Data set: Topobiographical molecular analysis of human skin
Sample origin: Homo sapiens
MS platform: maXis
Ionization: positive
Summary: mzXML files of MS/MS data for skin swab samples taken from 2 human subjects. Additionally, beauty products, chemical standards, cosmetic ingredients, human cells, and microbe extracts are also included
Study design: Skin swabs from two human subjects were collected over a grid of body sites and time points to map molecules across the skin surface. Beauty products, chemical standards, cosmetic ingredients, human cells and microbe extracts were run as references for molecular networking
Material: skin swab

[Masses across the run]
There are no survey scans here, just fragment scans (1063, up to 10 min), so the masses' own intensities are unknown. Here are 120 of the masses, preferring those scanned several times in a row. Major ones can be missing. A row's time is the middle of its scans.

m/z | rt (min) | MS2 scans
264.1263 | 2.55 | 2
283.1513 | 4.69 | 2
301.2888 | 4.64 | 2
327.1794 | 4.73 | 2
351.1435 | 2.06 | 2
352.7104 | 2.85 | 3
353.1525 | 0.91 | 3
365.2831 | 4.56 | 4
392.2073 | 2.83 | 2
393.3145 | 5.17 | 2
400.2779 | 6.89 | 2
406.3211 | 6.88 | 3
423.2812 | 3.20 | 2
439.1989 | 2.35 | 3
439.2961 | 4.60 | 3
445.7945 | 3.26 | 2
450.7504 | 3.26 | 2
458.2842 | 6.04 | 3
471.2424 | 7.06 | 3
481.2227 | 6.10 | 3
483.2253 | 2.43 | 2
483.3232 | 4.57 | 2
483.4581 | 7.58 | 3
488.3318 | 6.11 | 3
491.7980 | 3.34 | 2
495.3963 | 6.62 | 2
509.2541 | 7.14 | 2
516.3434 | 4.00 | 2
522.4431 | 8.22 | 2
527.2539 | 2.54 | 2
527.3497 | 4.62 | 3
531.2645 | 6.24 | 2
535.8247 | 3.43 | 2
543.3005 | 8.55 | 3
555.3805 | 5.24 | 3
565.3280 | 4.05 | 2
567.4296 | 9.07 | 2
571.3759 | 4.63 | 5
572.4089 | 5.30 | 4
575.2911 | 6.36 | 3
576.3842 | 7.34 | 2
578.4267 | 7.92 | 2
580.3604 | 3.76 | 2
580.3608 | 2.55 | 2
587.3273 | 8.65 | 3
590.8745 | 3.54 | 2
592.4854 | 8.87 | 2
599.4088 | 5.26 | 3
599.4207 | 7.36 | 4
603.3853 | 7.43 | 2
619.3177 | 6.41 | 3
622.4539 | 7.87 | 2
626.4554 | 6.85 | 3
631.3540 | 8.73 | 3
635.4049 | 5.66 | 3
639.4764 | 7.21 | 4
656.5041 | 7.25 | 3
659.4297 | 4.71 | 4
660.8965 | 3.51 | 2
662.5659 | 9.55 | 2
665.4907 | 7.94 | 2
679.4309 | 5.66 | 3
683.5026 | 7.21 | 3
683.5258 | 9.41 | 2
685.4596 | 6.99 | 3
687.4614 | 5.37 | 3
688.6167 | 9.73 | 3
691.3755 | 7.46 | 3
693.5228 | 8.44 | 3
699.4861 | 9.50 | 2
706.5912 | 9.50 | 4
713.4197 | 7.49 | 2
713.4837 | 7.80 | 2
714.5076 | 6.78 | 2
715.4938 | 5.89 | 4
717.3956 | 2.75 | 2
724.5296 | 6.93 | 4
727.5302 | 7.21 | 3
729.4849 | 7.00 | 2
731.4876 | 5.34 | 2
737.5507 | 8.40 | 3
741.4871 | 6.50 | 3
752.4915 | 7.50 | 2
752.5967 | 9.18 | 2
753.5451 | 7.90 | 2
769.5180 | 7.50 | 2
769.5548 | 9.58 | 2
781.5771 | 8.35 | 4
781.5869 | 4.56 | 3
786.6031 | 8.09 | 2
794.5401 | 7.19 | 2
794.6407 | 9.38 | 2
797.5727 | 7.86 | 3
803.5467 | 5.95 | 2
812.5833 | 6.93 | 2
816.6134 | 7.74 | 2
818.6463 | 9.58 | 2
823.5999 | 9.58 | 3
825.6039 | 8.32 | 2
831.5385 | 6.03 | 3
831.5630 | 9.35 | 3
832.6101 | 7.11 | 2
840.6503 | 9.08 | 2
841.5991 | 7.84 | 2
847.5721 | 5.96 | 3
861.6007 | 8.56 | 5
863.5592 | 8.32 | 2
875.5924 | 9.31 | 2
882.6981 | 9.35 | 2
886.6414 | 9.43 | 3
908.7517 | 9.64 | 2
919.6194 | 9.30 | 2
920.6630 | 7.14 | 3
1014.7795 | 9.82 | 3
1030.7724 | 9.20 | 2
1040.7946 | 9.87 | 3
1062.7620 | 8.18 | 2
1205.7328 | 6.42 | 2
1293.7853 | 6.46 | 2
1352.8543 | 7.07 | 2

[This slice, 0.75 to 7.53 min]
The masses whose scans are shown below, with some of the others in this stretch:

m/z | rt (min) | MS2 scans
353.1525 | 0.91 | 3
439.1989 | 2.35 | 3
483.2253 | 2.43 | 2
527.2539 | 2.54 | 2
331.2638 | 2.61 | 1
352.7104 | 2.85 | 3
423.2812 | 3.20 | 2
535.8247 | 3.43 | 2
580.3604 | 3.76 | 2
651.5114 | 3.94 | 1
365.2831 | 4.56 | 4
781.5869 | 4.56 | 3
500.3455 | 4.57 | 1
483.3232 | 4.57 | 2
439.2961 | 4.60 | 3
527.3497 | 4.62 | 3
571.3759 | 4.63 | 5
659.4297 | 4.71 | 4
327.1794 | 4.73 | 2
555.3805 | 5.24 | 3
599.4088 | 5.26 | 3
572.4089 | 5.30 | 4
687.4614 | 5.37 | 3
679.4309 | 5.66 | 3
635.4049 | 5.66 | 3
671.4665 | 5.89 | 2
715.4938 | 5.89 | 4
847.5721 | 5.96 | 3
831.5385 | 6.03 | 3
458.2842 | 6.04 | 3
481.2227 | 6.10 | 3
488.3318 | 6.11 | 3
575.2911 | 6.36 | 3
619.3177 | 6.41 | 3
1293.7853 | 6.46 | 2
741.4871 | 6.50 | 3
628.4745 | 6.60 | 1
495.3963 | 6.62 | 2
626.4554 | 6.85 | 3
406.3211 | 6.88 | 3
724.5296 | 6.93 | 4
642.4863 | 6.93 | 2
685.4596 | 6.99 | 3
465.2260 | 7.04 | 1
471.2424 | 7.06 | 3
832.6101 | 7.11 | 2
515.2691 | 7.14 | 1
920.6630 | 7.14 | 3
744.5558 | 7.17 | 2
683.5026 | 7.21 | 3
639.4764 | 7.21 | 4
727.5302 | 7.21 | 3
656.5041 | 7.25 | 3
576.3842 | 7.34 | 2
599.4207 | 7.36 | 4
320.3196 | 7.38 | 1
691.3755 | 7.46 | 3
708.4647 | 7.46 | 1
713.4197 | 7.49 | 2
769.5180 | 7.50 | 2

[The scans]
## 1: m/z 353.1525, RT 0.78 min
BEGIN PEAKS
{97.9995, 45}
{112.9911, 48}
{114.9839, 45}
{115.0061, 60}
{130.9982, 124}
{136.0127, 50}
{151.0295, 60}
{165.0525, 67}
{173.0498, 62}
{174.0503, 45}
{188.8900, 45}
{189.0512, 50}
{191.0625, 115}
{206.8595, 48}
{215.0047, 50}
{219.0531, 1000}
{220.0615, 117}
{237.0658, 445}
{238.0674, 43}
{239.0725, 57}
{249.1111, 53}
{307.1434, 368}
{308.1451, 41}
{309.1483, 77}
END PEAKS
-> Reads as metal adduct ion.

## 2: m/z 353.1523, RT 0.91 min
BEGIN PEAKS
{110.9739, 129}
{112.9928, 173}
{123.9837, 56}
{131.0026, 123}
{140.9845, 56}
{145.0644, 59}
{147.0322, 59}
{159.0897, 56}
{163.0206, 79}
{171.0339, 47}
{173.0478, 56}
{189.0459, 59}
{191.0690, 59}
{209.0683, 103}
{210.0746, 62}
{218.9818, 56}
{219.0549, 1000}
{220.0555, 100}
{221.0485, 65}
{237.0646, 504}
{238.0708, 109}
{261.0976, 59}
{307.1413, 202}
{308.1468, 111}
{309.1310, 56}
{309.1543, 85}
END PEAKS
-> Reads as metal adduct ion.

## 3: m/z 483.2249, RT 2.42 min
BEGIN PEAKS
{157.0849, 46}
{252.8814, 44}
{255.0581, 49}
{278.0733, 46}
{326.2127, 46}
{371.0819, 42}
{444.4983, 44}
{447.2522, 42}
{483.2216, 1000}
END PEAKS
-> Best ion formula, uncertain: C20H36N4NaO6S+. This ion alone may not settle the call.

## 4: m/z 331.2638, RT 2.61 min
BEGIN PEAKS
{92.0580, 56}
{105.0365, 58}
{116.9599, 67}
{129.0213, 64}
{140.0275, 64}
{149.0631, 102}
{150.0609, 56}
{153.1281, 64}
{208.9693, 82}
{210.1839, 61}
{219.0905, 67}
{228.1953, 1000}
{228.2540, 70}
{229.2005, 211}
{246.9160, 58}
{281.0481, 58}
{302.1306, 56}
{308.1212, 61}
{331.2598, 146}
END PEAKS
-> Best ion formula, uncertain: C20H36NaO2+. This ion alone may not settle the call. Some main peaks are unassigned, so the spectrum may be mixed.

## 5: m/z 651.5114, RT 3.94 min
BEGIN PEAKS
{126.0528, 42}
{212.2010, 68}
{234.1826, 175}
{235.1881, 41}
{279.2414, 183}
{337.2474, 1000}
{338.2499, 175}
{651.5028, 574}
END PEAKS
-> Best ion formula, uncertain: C34H68N4NaO6+. Class: Carboxylic acids and derivatives.

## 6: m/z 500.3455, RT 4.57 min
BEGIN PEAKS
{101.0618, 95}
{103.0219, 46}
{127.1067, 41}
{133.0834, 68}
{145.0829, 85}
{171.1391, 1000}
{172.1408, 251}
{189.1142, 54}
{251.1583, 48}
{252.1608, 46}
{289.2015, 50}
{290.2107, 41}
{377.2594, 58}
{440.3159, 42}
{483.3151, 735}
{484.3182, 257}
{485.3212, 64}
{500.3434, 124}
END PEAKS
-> Precursor loses NH3 to 483.3151. Assigned product ions: 483.3151 C23H47O10+, 440.3159 C21H46NO8+, 252.1608 C14H22NO3+. Best ion formula, uncertain: C23H50NO10+.

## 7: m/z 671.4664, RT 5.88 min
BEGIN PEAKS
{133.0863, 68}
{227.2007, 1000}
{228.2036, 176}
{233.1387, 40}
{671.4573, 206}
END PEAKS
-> Fragment formulas: 233.1387 C11H21O5+, 227.2007 C14H27O2+. Best ion formula, uncertain: C33H67O13+.

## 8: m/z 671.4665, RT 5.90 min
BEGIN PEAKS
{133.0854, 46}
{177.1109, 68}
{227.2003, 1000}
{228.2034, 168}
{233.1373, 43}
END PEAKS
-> Best ion formula, uncertain: C33H67O13+.

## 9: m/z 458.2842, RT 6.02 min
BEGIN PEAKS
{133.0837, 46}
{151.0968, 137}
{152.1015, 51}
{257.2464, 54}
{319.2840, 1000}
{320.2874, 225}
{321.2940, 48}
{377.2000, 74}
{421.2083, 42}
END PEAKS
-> Ion C20H44NO8S+, likely [M+NH4]+ of C20H40O8S; structure open.
Candidates for C20H40O8S [M+NH4]+, with the chance of each:
CCCCCCCCCCCCOCCOCCOCCOS(=O)(=O)OC(C)=O (in silico): 19%
none of these: 81%

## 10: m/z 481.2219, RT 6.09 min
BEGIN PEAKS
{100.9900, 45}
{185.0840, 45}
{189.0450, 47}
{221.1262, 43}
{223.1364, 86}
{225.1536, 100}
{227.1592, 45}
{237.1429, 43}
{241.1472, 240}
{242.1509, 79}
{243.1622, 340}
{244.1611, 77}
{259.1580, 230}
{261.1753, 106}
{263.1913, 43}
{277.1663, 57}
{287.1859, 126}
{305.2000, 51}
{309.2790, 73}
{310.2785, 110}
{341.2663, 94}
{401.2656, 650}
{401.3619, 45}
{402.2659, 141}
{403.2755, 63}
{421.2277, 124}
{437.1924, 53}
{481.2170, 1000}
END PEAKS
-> Precursor loses SO3 to 401.2656. Composition C20H42KO8S+; not identified further. This ion alone may not settle the call.

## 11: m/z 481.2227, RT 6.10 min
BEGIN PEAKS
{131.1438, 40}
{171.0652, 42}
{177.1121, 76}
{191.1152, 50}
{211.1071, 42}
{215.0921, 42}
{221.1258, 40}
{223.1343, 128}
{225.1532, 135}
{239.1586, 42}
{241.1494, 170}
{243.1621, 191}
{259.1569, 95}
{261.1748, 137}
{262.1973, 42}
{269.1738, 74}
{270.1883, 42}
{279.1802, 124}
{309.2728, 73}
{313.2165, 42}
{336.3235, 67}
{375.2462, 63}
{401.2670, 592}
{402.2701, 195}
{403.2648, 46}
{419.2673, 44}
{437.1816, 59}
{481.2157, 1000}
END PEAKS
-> Precursor loses SO3 to 401.2670. Composition C20H42KO8S+; not identified further. This ion alone may not settle the call.

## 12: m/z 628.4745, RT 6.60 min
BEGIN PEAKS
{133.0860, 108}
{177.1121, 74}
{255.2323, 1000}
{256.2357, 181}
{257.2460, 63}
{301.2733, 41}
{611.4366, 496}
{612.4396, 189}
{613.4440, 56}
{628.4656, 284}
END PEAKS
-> Best ion formula, uncertain: C32H67O11+. The selected precursor is its M+1 isotope peak.

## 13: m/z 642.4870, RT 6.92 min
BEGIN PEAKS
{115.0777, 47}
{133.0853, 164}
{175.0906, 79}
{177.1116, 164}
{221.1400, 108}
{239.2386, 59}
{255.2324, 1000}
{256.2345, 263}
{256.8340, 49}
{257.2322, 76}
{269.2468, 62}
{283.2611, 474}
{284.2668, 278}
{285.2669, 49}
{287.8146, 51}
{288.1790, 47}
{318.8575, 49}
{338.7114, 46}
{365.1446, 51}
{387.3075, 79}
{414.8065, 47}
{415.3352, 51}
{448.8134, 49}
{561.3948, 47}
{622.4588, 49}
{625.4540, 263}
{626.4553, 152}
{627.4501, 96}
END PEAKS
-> Best ion formula, uncertain: C33H69O11+. The selected precursor is its M+1 isotope peak.

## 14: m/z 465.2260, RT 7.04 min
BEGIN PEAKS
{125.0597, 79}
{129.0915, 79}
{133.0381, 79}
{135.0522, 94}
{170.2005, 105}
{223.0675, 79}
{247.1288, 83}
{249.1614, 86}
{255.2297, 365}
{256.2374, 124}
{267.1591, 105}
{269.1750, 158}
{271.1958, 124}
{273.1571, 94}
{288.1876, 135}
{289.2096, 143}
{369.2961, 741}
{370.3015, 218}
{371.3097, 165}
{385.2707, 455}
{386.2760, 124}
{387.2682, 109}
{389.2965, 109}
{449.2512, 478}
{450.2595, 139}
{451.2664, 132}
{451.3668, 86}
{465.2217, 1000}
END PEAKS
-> Precursor loses SO3 to 385.2707. Composition C20H42KO7S+; not identified further. This ion alone may not settle the call.

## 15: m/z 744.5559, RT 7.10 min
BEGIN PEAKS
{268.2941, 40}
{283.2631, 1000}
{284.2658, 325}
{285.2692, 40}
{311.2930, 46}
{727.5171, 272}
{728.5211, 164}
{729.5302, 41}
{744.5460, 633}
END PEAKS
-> Best ion formula, uncertain: C38H79O13+. The selected precursor is its M+1 isotope peak.

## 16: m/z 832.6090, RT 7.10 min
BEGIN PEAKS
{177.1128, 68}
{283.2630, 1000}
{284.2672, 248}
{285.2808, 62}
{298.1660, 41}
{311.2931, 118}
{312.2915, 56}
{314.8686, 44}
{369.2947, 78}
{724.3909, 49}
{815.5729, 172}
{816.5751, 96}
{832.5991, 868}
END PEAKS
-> Precursor loses NH3 to 815.5729. Best ion formula, uncertain: C45H87NO10P+.

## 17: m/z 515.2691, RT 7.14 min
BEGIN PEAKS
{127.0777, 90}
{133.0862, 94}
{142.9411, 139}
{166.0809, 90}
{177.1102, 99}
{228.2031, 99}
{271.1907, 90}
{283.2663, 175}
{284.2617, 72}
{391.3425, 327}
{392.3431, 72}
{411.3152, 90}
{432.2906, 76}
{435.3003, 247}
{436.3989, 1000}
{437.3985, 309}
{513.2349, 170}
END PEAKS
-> Best ion formula, uncertain: C35H35N2O2+. This ion alone may not settle the call. Some main peaks are unassigned, so the spectrum may be mixed.

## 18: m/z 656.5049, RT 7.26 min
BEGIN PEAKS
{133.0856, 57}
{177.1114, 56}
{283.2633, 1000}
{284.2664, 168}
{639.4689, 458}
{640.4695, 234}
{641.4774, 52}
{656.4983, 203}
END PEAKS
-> Best ion formula, uncertain: C34H71O11+. The selected precursor is its M+1 isotope peak.

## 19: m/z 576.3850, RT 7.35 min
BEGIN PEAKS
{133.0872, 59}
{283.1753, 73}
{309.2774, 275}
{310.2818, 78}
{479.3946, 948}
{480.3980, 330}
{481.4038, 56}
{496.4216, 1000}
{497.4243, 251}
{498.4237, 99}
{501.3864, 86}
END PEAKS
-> Best ion formula, uncertain: C26H58NO10S+.

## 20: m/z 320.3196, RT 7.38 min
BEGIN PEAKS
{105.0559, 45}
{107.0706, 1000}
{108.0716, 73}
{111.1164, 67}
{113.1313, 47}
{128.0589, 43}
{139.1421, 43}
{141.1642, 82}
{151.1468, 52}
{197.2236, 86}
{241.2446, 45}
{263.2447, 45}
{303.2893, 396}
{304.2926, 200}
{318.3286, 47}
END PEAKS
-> Precursor loses NH3 to 303.2893. Ion C18H42NO3+, likely [M+NH4]+ of C18H38O3; structure open.
Candidates for C18H38O3 [M+NH4]+, with the chance of each:
2-(2-tetradecoxyethoxy)ethanol, CCCCCCCCCCCCCCOCCOCCO: 43%
none of these: 57%

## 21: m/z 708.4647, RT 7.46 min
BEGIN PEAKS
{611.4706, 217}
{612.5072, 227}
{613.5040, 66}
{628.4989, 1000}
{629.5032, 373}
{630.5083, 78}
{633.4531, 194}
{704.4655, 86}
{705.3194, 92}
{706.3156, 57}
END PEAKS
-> Best ion formula, uncertain: C34H71KNO11+. This ion alone may not settle the call.

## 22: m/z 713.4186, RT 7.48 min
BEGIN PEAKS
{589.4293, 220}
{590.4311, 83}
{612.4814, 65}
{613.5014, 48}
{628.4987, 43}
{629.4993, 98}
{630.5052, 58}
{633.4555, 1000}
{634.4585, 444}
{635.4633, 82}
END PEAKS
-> Fragment formulas: 633.4555 C32H66NaO10+, 589.4293 C30H62NaO9+. [M+Na]+ of C32H66O13S; a weak lead is CCCCCCCCCCCCCCOCCOCCOCCOCCOCCOCCOCCOCCOCCOS(=O)(=O)O or something close to it.

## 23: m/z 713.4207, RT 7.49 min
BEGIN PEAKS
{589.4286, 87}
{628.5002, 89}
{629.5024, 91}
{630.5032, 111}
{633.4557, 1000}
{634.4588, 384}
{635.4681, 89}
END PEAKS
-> Assigned product ions: 633.4557 C32H66NaO10+, 589.4286 C30H62NaO9+. [M+Na]+ of C32H66O13S; a weak lead is CCCCCCCCCCCCCCOCCOCCOCCOCCOCCOCCOCCOCCOCCOS(=O)(=O)O or something close to it.

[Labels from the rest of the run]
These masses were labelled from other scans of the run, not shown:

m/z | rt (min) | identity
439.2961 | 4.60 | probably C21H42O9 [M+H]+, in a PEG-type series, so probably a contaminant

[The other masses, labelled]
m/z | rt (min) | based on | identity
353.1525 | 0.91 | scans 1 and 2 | probably a metal adduct ion
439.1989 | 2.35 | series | likely a PEG-type polymer or detergent, in a series 44.026 Da apart in neutral mass
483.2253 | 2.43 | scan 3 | tentatively C20H36N4NaO6S+
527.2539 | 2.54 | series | likely a PEG-type polymer or detergent, in a series 44.026 Da apart in neutral mass
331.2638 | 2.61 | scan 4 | tentatively C20H36NaO2+ (the spectrum may be mixed)
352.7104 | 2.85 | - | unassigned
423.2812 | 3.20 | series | likely a PEG-type polymer or detergent, in a series 44.026 Da apart in neutral mass
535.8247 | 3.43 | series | likely a PEG-type polymer or detergent, in a series 44.026 Da apart in neutral mass
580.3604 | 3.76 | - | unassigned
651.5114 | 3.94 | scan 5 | tentatively C34H68N4NaO6+
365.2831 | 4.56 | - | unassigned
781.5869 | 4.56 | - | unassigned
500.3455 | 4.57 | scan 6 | tentatively C23H50NO10+
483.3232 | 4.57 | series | likely a PEG-type polymer or detergent, in a series 44.026 Da apart in neutral mass
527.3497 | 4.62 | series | likely a PEG-type polymer or detergent, in a series 44.026 Da apart in neutral mass
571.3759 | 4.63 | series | likely a PEG-type polymer or detergent, in a series 44.026 Da apart in neutral mass
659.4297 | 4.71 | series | likely a PEG-type polymer or detergent, in a series 44.026 Da apart in neutral mass
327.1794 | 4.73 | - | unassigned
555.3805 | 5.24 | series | likely a PEG-type polymer or detergent, in a series 44.026 Da apart in neutral mass
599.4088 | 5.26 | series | likely a PEG-type polymer or detergent, in a series 44.026 Da apart in neutral mass
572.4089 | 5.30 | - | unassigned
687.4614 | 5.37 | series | likely a PEG-type polymer or detergent, in a series 44.026 Da apart in neutral mass
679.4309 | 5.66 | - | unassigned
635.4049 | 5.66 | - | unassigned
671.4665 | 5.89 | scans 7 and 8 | tentatively C33H67O13+
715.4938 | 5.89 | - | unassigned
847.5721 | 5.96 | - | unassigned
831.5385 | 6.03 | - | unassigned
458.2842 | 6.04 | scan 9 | probably C20H40O8S [M+NH4]+
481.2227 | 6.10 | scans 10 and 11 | probably C20H42KO8S+
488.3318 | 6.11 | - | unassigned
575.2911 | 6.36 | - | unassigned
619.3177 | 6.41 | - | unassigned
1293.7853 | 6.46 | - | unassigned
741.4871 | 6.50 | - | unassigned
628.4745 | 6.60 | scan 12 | perhaps an isotope peak of C32H67O11+
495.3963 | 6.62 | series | likely a PEG-type polymer or detergent, in a series 44.026 Da apart in neutral mass
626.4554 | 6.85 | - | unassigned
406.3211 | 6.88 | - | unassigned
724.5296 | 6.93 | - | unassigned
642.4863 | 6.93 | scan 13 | perhaps an isotope peak of C33H69O11+
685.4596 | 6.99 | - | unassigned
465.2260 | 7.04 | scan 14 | probably C20H42KO7S+
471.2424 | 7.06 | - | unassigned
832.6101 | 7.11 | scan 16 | tentatively C45H87NO10P+, in a PEG-type series, so probably a contaminant
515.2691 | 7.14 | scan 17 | tentatively C35H35N2O2+ (the spectrum may be mixed)
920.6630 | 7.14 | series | likely a PEG-type polymer or detergent, in a series 44.026 Da apart in neutral mass
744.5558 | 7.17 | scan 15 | perhaps an isotope peak of C38H79O13+, in a PEG-type series, so probably a contaminant
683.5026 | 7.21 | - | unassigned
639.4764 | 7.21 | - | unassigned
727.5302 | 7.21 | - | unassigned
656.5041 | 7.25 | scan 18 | perhaps an isotope peak of C34H71O11+, in a PEG-type series, so probably a contaminant
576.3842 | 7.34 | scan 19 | tentatively C26H58NO10S+
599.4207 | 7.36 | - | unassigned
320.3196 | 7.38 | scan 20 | probably C18H38O3 [M+NH4]+
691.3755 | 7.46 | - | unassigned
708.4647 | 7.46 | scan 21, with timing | tentatively C34H71KNO11+, though it may just be [M+NH4]+ of the molecule that gives 713.4197 (C32H66O13S), usually a lab contaminant
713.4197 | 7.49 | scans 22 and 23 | tentatively CCCCCCCCCCCCCCOCCOCCOCCOCCOCCOCCOCCOCCOCCOS(=O)(=O)O or an isomer, C32H66O13S [M+Na]+, usually a lab contaminant
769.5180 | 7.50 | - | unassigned